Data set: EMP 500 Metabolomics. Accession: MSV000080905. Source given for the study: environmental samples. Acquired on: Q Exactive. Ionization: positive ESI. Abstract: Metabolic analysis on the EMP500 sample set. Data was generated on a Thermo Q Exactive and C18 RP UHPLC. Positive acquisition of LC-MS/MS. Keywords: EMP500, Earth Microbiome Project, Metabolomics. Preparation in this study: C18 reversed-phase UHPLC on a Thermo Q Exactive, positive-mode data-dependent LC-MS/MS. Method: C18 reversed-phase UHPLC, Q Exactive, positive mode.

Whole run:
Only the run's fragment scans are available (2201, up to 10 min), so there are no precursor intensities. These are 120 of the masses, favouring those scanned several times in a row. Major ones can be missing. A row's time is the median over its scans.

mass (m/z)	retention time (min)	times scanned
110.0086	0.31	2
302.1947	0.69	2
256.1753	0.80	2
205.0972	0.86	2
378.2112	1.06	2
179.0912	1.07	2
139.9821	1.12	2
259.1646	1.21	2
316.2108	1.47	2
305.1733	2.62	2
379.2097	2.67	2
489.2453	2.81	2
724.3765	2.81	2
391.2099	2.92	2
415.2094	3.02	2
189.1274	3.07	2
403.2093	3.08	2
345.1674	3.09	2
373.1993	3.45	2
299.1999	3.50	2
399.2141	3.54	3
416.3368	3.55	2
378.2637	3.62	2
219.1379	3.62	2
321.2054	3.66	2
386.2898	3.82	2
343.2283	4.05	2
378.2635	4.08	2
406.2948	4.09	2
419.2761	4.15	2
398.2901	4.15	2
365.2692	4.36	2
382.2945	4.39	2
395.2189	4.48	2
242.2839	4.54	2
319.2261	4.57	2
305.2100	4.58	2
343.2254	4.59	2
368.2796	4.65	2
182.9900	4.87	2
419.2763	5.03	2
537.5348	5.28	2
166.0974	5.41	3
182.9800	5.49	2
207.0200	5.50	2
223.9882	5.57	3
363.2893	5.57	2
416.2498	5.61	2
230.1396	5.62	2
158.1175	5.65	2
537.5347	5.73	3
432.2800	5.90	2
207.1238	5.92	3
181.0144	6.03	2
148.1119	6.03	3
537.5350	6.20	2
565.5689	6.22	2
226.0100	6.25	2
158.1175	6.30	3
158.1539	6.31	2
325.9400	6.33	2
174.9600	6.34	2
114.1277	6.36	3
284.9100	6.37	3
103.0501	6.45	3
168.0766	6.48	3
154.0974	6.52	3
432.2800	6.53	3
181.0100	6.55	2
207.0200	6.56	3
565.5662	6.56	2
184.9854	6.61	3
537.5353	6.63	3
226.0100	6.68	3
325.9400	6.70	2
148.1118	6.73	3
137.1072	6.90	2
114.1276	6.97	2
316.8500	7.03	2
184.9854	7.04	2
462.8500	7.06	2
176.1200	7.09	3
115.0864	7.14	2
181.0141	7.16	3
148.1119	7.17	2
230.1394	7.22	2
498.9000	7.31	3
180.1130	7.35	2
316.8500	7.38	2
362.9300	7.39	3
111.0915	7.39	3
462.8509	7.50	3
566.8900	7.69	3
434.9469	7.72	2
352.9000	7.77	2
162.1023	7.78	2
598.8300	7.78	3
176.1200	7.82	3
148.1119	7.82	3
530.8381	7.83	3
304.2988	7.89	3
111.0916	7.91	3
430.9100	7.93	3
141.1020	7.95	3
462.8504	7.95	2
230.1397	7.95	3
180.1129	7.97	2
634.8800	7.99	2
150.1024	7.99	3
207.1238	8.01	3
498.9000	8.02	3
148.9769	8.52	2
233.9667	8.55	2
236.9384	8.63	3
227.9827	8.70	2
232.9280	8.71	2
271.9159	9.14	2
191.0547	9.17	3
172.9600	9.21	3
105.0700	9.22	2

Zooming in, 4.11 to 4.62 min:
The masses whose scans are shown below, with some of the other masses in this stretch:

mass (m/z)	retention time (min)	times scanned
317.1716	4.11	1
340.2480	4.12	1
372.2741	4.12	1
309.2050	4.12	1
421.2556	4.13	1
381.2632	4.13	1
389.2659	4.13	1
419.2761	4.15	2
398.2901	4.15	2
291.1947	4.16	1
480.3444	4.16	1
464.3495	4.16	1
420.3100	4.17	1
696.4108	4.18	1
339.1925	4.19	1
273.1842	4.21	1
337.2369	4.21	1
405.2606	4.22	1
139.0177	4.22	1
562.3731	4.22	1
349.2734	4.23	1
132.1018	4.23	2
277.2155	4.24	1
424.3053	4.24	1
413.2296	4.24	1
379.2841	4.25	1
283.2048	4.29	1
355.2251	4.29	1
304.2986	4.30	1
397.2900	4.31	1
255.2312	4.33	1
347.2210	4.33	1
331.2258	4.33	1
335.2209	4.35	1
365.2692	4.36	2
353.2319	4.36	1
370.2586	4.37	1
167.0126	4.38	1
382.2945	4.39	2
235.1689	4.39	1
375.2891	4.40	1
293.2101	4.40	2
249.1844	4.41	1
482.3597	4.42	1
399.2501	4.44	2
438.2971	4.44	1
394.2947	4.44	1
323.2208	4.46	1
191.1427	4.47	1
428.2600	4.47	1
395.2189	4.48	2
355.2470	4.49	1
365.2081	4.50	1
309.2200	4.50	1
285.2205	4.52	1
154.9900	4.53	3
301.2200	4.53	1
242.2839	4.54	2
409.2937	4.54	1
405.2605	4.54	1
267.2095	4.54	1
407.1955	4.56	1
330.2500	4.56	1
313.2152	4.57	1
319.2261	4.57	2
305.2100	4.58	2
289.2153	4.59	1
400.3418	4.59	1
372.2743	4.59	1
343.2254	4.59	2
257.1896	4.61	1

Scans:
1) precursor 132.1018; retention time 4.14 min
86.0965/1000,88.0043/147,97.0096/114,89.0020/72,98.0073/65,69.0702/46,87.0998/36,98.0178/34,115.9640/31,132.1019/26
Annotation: Ion C6H14NO2+, likely [M+H]+ of C6H13NO2; structure open. (p = 1.00). Class: Carboxylic acids and derivatives.
Peaks:
132.1019 = C6H14NO2+ (precursor)
86.0965 = C5H12N+ (loss of CH2O2)
69.0702 = C5H9+ (loss of CH5NO2)
Structure candidates for C6H13NO2 [M+H]+, most likely first:
Leucine, CC(C)CC(N)C(=O)O 13%
Isoleucine, CCC(C)C(N)C(=O)O 6%
Norleucine, CCCCC(N)C(=O)O 4%
none of these 77%

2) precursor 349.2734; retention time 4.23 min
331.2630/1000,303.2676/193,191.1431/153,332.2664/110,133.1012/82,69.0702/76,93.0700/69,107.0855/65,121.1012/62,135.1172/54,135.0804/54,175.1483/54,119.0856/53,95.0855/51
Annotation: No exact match. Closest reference: Prostaglandin A1, CCCCCC(O)C=CC1C=CC(=O)C1CCCCCCC(=O)O ([M+H-H2O]+ 319.2268), shifted by +30.0470 (+C2H6). Ion formula C22H37O3+. The formula is firmer than the structure.
Peaks:
331.2630 = C22H35O2+ (loss of H2O)
303.2676 = C21H35O+ (loss of CH2O2)
191.1431 = C13H19O+
175.1483 = C13H19+
135.1172 = C10H15+
135.0804 = C9H11O+
133.1012 = C10H13+
121.1012 = C9H13+
119.0856 = C9H11+
107.0855 = C8H11+
95.0855 = C7H11+
93.0700 = C7H9+
69.0702 = C5H9+

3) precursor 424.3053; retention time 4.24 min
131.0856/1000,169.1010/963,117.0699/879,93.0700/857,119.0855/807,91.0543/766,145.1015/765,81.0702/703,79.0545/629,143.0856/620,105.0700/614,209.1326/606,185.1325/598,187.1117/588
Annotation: Ion C24H42NO5+, likely [M+NH4]+ of C24H38O5; structure open. (p = 0.94).
Peaks:
209.1326 = C16H17+
187.1117 = C13H15O+
185.1325 = C14H17+
169.1010 = C13H13+
145.1015 = C11H13+
143.0856 = C11H11+
131.0856 = C10H11+
119.0855 = C9H11+
117.0699 = C9H9+
105.0700 = C8H9+
93.0700 = C7H9+
91.0543 = C7H7+
81.0702 = C6H9+
79.0545 = C6H7+

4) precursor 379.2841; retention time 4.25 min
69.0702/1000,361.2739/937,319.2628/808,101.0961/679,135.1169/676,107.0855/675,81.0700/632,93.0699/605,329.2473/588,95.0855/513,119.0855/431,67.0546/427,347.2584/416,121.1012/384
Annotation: Composition C23H39O4+; not identified further. (p = 0.99).
Peaks:
361.2739 = C23H37O3+ (loss of H2O)
347.2584 = C22H35O3+ (loss of CH4O)
329.2473 = C22H33O2+
319.2628 = C21H35O2+ (loss of C2H4O2)
135.1169 = C10H15+
121.1012 = C9H13+
119.0855 = C9H11+
107.0855 = C8H11+
101.0961 = C6H13O+
95.0855 = C7H11+
93.0699 = C7H9+
81.0700 = C6H9+
69.0702 = C5H9+
67.0546 = C5H7+

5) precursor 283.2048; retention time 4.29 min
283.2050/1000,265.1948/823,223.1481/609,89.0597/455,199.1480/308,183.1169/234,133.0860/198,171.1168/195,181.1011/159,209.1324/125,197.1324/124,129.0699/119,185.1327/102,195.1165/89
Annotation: Composition C20H27O+; not identified further. (p = 1.00).
Peaks:
283.2050 = C20H27O+ (precursor)
265.1948 = C20H25+ (loss of H2O)
223.1481 = C17H19+ (loss of C3H8O)
209.1324 = C16H17+ (loss of C4H10O)
199.1480 = C15H19+ (loss of C5H8O)
197.1324 = C15H17+ (loss of C5H10O)
195.1165 = C15H15+ (loss of C5H12O)
185.1327 = C14H17+ (loss of C6H10O)
183.1169 = C14H15+
181.1011 = C14H13+
171.1168 = C13H15+
129.0699 = C10H9+

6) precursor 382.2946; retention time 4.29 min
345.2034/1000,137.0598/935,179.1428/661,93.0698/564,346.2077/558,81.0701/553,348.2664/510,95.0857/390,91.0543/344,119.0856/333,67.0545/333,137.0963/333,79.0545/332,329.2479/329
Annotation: Ion formula probably C22H40NO4+. (p = 0.86).
Peaks:
348.2664 = C22H36O3+•
329.2479 = C22H33O2+ (loss of 2 H2O + NH3)
179.1428 = C12H19O+
137.0963 = C9H13O+
137.0598 = C8H9O2+
119.0856 = C9H11+
95.0857 = C7H11+
93.0698 = C7H9+
91.0543 = C7H7+
81.0701 = C6H9+
79.0545 = C6H7+
67.0545 = C5H7+

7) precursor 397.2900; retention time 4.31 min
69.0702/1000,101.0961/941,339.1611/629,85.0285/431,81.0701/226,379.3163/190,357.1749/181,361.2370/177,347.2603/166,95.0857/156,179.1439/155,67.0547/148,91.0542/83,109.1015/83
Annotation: Small ions: 109.1015 C8H13+, 101.0961 C6H13O+, 95.0857 C7H11+, 91.0542 C7H7+, 85.0285 C4H5O2+, 81.0701 C6H9+, 69.0702 C5H9+, 67.0547 C5H7+.

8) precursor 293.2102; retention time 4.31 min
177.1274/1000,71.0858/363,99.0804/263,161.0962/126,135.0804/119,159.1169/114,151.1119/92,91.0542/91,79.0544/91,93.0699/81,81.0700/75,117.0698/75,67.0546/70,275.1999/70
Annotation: Level 3: related to FA 18:3;O, with -H2 (-2.0157 Da). Likely C18H28O3, observed as [M+H]+. Likely change: two fewer hydrogens (one more ring or double bond). The link is tentative.
Peaks:
275.1999 = C18H27O2+ (loss of H2O)
177.1274 = C12H17O+
161.0962 = C11H13O+
159.1169 = C12H15+
151.1119 = C10H15O+
135.0804 = C9H11O+
117.0698 = C9H9+
99.0804 = C6H11O+
93.0699 = C7H9+
91.0542 = C7H7+
81.0700 = C6H9+
79.0544 = C6H7+
71.0858 = C5H11+
67.0546 = C5H7+

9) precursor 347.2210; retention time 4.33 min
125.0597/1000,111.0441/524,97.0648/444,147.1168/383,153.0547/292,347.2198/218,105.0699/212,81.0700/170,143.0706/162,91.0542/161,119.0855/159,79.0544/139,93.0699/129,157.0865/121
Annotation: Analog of Testosterone propionate (CCC(=O)OC1CCC2C3CCC4=CC(=O)CCC4(C)C3CCC12C); mass difference +1.9793, +O -CH2. Formula C21H30O4, [M+H]+. The scaffold is a hypothesis.
Peaks:
347.2198 = C21H31O4+ (precursor)
147.1168 = C11H15+
125.0597 = C7H9O2+
119.0855 = C9H11+
111.0441 = C6H7O2+
105.0699 = C8H9+
97.0648 = C6H9O+
93.0699 = C7H9+
91.0542 = C7H7+
81.0700 = C6H9+
79.0544 = C6H7+

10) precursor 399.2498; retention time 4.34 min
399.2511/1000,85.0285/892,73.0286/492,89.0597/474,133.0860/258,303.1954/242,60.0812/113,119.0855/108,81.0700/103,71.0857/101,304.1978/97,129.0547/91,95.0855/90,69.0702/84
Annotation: [M+H]+ of C18H39O7P, probably Tri(butoxyethyl)phosphate, CCCCOCCOP(=O)(OCCOCCCC)OCCOCCCC. This scan alone may not settle the call. (p = 0.74).
Peaks:
399.2511 = C18H40O7P+ (precursor)
133.0860 = C6H13O3+
129.0547 = C6H9O3+
119.0855 = C9H11+
95.0855 = C7H11+
89.0597 = C4H9O2+
85.0285 = C4H5O2+
81.0700 = C6H9+
73.0286 = C3H5O2+
71.0857 = C5H11+
69.0702 = C5H9+
Structure candidates for C18H39O7P [M+H]+, most likely first:
Tri(butoxyethyl)phosphate, CCCCOCCOP(=O)(OCCOCCCC)OCCOCCCC 74%
none of these 26%

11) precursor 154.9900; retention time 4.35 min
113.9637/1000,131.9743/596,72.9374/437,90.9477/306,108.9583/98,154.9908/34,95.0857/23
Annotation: Likely inorganic or metal-containing ion. (p = 0.80)

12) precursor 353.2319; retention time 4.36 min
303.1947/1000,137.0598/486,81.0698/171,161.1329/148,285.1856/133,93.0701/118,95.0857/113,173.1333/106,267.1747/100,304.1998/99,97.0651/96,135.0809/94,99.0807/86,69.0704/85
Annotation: Ion C20H33O5+, likely [M+H]+ of C20H32O5; structure open. (p = 0.94).
Peaks:
303.1947 = C19H27O3+
285.1856 = C19H25O2+
267.1747 = C19H23O+
173.1333 = C13H17+
161.1329 = C12H17+
137.0598 = C8H9O2+
135.0809 = C9H11O+
99.0807 = C6H11O+
97.0651 = C6H9O+
95.0857 = C7H11+
93.0701 = C7H9+
81.0698 = C6H9+
69.0704 = C5H9+

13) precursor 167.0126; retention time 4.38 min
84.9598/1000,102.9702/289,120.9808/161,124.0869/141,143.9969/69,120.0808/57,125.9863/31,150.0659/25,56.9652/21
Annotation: Likely inorganic or metal-containing ion. (p = 0.80)

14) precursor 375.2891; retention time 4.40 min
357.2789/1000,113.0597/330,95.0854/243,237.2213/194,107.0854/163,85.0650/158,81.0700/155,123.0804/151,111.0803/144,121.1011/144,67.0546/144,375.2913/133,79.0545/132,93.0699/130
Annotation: Composition C24H39O3+; not identified further. (p = 0.99).
Peaks:
375.2913 = C24H39O3+ (precursor)
357.2789 = C24H37O2+ (loss of H2O)
237.2213 = C16H29O+
123.0804 = C8H11O+
121.1011 = C9H13+
113.0597 = C6H9O2+
111.0803 = C7H11O+
107.0854 = C8H11+
95.0854 = C7H11+
93.0699 = C7H9+
85.0650 = C5H9O+
81.0700 = C6H9+
79.0545 = C6H7+
67.0546 = C5H7+

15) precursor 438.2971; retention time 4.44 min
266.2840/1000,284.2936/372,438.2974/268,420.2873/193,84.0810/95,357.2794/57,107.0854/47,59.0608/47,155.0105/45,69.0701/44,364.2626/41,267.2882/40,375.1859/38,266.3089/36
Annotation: Level 3: C21H44NO6P | [M+H]+ | LPE O-16:1 or isomer. Double-bond position and branching are not determined.
Peaks:
438.2974 = C21H45NO6P+ (precursor)
420.2873 = C21H43NO5P+ (loss of H2O)
364.2626 = C18H39NO4P+ (loss of C3H6O2)
284.2936 = C18H38NO+
266.2840 = C18H36N+
155.0105 = C3H8O5P+
84.0810 = C5H10N+

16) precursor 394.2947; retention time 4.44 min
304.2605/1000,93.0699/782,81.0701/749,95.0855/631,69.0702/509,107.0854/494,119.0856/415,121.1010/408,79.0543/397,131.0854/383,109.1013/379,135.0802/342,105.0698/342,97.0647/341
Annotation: Ion C23H40NO4+, likely [M+NH4]+ of C23H36O4; structure open. (p = 0.84).
Peaks:
135.0802 = C9H11O+
131.0854 = C10H11+
121.1010 = C9H13+
119.0856 = C9H11+
109.1013 = C8H13+
107.0854 = C8H11+
105.0698 = C8H9+
97.0647 = C6H9O+
95.0855 = C7H11+
93.0699 = C7H9+
81.0701 = C6H9+
79.0543 = C6H7+
69.0702 = C5H9+

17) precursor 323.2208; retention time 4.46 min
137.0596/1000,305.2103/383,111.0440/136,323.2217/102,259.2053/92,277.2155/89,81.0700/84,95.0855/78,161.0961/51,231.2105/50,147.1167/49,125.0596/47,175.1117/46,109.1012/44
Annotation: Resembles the [M+H]+ spectrum of 5-(1,2,4a,5-tetramethyl-7-oxo-3,4,8,8a-tetrahydro-2H-naphthalen-1-yl)-3-methylpentanoic acid (CC1=CC(=O)CC2C1(C)CCC(C)C2(C)CCC(C)CC(=O)O, m/z 321.2424); the precursor differs by +O -CH2. Formula C19H30O4, [M+H]+. The scaffold is a hypothesis.
Peaks:
323.2217 = C19H31O4+ (precursor)
305.2103 = C19H29O3+ (loss of H2O)
259.2053 = C18H27O+ (loss of CH2O2 + H2O)
175.1117 = C12H15O+
161.0961 = C11H13O+
147.1167 = C11H15+
137.0596 = C8H9O2+
125.0596 = C7H9O2+
111.0440 = C6H7O2+
109.1012 = C8H13+
95.0855 = C7H11+
81.0700 = C6H9+

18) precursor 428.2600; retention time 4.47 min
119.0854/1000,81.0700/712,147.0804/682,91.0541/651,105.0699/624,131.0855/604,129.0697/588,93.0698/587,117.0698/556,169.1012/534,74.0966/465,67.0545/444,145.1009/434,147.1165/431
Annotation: Small ions: 169.1012 C13H13+, 147.1165 C11H15+, 145.1009 C11H13+, 131.0855 C10H11+, 129.0697 C10H9+, 119.0854 C9H11+, 117.0698 C9H9+, 105.0699 C8H9+, 93.0698 C7H9+, 91.0541 C7H7+, 81.0700 C6H9+, 74.0966 C4H12N+, 67.0545 C5H7+. Often a marker: 91.0541 (benzyl or tropylium); isomers are possible.

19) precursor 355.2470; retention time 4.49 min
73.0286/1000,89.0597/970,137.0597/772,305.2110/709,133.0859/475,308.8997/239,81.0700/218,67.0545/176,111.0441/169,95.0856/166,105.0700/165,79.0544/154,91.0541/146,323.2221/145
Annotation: Ion C20H35O5+, likely [M+H]+ of C20H34O5; structure open. (p = 0.89).
Peaks:
323.2221 = C19H31O4+ (loss of CH4O)
305.2110 = C19H29O3+
137.0597 = C8H9O2+
111.0441 = C6H7O2+
105.0700 = C8H9+
95.0856 = C7H11+
91.0541 = C7H7+
81.0700 = C6H9+
79.0544 = C6H7+
73.0286 = C3H5O2+
67.0545 = C5H7+

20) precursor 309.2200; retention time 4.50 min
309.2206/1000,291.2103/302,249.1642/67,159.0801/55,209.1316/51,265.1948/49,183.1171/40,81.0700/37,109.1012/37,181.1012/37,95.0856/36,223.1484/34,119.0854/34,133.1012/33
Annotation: Ion formula probably C22H29O+. This scan alone may not settle the call. (p = 0.85).
Peaks:
309.2206 = C22H29O+ (precursor)
291.2103 = C22H27+ (loss of H2O)
265.1948 = C20H25+ (loss of C2H4O)
249.1642 = C19H21+ (loss of C3H8O)
223.1484 = C17H19+ (loss of C5H10O)
209.1316 = C16H17+
183.1171 = C14H15+
181.1012 = C14H13+
159.0801 = C11H11O+
133.1012 = C10H13+
119.0854 = C9H11+
109.1012 = C8H13+
95.0856 = C7H11+
81.0700 = C6H9+

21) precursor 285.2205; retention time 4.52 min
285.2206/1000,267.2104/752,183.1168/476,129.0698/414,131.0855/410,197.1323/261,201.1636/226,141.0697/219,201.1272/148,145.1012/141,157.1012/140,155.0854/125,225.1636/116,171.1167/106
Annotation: Composition C20H29O+; not identified further. (p = 1.00).
Peaks:
285.2206 = C20H29O+ (precursor)
267.2104 = C20H27+ (loss of H2O)
225.1636 = C17H21+ (loss of C3H8O)
201.1636 = C15H21+ (loss of C5H8O)
201.1272 = C14H17O+ (loss of C6H12)
197.1323 = C15H17+ (loss of C5H12O)
183.1168 = C14H15+
171.1167 = C13H15+
157.1012 = C12H13+
155.0854 = C12H11+
145.1012 = C11H13+
141.0697 = C11H9+
131.0855 = C10H11+
129.0698 = C10H9+

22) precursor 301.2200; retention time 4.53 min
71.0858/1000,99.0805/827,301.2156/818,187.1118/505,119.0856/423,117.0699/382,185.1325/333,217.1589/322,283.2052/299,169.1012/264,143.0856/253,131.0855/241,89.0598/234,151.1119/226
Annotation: Small ions: 99.0805 C6H11O+, 89.0598 C4H9O2+, 71.0858 C5H11+. Often a marker: 89.0598 (polyethylene glycol unit); isomers are possible.

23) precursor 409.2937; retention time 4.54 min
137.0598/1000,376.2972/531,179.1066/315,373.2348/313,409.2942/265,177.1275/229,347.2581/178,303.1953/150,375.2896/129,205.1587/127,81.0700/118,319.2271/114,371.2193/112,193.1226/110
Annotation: Ion formula probably C24H41O5+. (p = 0.77).
Peaks:
409.2942 = C24H41O5+ (precursor)
347.2581 = C22H35O3+ (loss of C2H6O2)
319.2271 = C20H31O3+ (loss of C4H10O2)
205.1587 = C14H21O+
193.1226 = C12H17O2+
179.1066 = C11H15O2+
177.1275 = C12H17O+
137.0598 = C8H9O2+
81.0700 = C6H9+

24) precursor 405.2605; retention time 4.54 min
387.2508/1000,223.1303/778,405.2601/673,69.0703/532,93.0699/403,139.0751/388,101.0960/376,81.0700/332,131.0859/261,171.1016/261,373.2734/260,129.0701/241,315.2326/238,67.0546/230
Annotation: Ion C22H38NaO5+, likely [M+Na]+ of C22H38O5; structure open. (p = 0.92).
Peaks:
405.2601 = C22H38NaO5+ (precursor)
387.2508 = C22H36NaO4+ (loss of H2O)
315.2326 = C21H31O2+
223.1303 = C11H20NaO3+
171.1016 = C9H15O3+
139.0751 = C8H11O2+
131.0859 = C10H11+
129.0701 = C10H9+
101.0960 = C6H13O+
93.0699 = C7H9+
81.0700 = C6H9+
69.0703 = C5H9+
67.0546 = C5H7+
Structure candidates for C22H38O5 [M+Na]+, most likely first:
misoprostol, CCCCC(C)(O)CC=CC1C(O)CC(=O)C1CCCCCCC(=O)OC 26%
CCCCCC1C(O)CC(O)C1C=CC(O)CC=CCCCCCC(=O)O 7%
9-(oxiran-2-yl)nonanoyl 9-(oxiran-2-yl)nonanoate, O=C(CCCCCCCCC1CO1)OC(=O)CCCCCCCCC1CO1 6%
17(R)-17-F2t-dihomo-IsoP, CCCCCC(O)C=CC1C(O)CC(O)C1CC=CCCCCCC(=O)O 6%
none of these 55%

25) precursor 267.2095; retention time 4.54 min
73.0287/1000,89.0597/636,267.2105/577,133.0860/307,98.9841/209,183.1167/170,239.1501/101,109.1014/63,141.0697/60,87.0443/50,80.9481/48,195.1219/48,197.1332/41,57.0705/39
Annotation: Ion formula probably C20H27+. This scan alone may not settle the call. Much of the strong signal is not assigned to this ion.

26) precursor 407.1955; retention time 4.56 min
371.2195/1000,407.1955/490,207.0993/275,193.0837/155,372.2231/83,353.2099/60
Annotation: Ion C21H33ClNaO4+, likely [M+Na]+ of C21H33ClO4; structure open. (p = 0.98).
Peaks:
407.1955 = C21H33ClNaO4+ (precursor)
371.2195 = C21H32NaO4+ (loss of HCl)
207.0993 = C10H16NaO3+
193.0837 = C9H14NaO3+
Structure candidates for C21H33ClO4 [M+Na]+, most likely first:
O=C(O)CCCC=CCC1C(Cl)CC(O)C1C=CC(O)C1CCCCC1 7%
CCC=CCC=CCC(O)C=CC(Cl)C(O)CC=CCCCC(=O)OC (in silico) 3%
none of these 90%

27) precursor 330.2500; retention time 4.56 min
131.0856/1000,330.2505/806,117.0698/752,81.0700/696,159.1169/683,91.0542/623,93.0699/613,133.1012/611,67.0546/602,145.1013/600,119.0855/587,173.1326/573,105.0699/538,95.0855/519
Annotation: Ion formula probably C22H33O2+. The selected precursor is its M+1 isotope peak. (p = 0.73)

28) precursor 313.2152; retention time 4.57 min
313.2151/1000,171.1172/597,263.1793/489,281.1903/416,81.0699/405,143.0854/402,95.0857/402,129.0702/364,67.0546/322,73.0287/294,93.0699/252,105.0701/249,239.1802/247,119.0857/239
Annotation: Composition C21H29O2+; not identified further. (p = 1.00).
Peaks:
313.2151 = C21H29O2+ (precursor)
281.1903 = C20H25O+ (loss of CH4O)
263.1793 = C20H23+
239.1802 = C18H23+ (loss of C3H6O2)
171.1172 = C13H15+
143.0854 = C11H11+
129.0702 = C10H9+
119.0857 = C9H11+
105.0701 = C8H9+
95.0857 = C7H11+
93.0699 = C7H9+
81.0699 = C6H9+
73.0287 = C3H5O2+
67.0546 = C5H7+

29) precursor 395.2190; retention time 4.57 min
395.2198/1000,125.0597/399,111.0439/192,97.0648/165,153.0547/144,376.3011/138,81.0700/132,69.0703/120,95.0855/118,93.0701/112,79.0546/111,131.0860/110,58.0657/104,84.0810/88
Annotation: Small ions: 153.0547 C8H9O3+, 131.0860 C10H11+, 125.0597 C7H9O2+, 111.0439 C6H7O2+, 97.0648 C6H9O+, 95.0855 C7H11+, 93.0701 C7H9+, 84.0810 C5H10N+, 81.0700 C6H9+, 79.0546 C6H7+, 69.0703 C5H9+, 58.0657 C3H8N+. Often a marker: 84.0810 (lysine or pipecolate immonium); isomers are possible.

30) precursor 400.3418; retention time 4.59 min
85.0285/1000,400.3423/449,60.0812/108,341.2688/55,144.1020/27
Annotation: Composition C23H46NO4+; not identified further. (p = 1.00).
Peaks:
400.3423 = C23H46NO4+ (precursor)
341.2688 = C20H37O4+ (loss of C3H9N)
85.0285 = C4H5O2+
60.0812 = C3H10N+

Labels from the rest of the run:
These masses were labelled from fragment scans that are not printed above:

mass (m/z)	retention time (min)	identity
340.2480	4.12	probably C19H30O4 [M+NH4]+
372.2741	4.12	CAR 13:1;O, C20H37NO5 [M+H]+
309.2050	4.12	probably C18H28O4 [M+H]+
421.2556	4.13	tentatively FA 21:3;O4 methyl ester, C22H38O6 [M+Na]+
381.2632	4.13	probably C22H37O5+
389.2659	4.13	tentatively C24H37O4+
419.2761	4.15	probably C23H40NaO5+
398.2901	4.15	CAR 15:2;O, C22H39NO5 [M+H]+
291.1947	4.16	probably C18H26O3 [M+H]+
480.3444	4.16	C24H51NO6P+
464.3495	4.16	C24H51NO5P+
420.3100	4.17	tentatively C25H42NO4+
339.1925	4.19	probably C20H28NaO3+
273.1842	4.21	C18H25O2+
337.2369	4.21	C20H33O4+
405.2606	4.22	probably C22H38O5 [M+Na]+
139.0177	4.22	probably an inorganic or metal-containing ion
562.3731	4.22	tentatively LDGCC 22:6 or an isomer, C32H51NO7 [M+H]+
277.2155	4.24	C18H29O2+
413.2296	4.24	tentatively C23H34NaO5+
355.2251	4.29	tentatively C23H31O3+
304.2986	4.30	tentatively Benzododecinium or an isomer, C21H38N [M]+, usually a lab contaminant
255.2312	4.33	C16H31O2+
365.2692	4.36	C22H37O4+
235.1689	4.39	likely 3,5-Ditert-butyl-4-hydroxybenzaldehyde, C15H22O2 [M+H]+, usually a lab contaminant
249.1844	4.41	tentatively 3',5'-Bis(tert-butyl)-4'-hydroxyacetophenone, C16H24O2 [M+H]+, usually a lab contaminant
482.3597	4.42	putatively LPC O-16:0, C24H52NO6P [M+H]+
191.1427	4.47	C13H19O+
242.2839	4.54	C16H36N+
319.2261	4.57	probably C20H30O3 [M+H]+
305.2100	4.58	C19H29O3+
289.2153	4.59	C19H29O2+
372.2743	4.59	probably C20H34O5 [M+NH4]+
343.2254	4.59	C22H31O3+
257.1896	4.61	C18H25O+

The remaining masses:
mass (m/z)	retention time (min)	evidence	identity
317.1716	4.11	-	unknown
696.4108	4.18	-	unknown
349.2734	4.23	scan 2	C22H37O3+
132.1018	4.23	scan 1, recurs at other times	probably C6H13NO2 [M+H]+ (perhaps background, or a peak's tail)
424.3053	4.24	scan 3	probably C24H38O5 [M+NH4]+
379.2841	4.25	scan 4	C23H39O4+
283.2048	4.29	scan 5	C20H27O+
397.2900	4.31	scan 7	unknown
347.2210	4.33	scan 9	probably C21H30O4 [M+H]+
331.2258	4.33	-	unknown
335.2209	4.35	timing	probably [M+H-H2O]+ of the molecule that gives 353.2319 (C20H32O5)
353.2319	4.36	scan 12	probably C20H32O5 [M+H]+
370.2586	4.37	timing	probably [M+NH4]+ of the molecule that gives 353.2319 (C20H32O5)
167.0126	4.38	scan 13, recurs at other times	probably an inorganic or metal-containing ion (perhaps background, or a peak's tail)
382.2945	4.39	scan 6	tentatively C22H40NO4+
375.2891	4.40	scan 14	C24H39O3+
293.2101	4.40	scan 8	probably C18H28O3 [M+H]+
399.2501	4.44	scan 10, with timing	likely Tri(butoxyethyl)phosphate, C18H39O7P [M+H]+, usually a lab contaminant, though it may just be [M+Na]+ of the molecule that gives 394.2947 (C23H36O4)
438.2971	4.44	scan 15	tentatively LPE O-16:1 or an isomer, C21H44NO6P [M+H]+
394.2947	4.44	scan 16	probably C23H36O4 [M+NH4]+
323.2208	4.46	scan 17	probably C19H30O4 [M+H]+
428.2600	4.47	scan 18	unknown
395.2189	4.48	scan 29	unknown
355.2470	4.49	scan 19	probably C20H34O5 [M+H]+
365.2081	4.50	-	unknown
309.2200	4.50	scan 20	tentatively C22H29O+
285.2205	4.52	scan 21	C20H29O+
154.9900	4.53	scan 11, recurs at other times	probably an inorganic or metal-containing ion (perhaps background, or a peak's tail)
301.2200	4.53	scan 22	unknown
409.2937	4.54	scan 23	tentatively C24H41O5+
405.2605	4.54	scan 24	probably C22H38O5 [M+Na]+
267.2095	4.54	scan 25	tentatively C20H27+ (the spectrum may be mixed)
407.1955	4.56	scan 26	probably C21H33ClO4 [M+Na]+
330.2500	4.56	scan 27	perhaps an isotope peak of C22H33O2+
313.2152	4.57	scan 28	C21H29O2+
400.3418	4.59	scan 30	C23H46NO4+

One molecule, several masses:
- At 4.36 min, 3 masses probably come from one molecule, C20H32O5: 353.2319 [M+H]+, 370.2586 [M+NH4]+ and 335.2209 [M+H-H2O]+.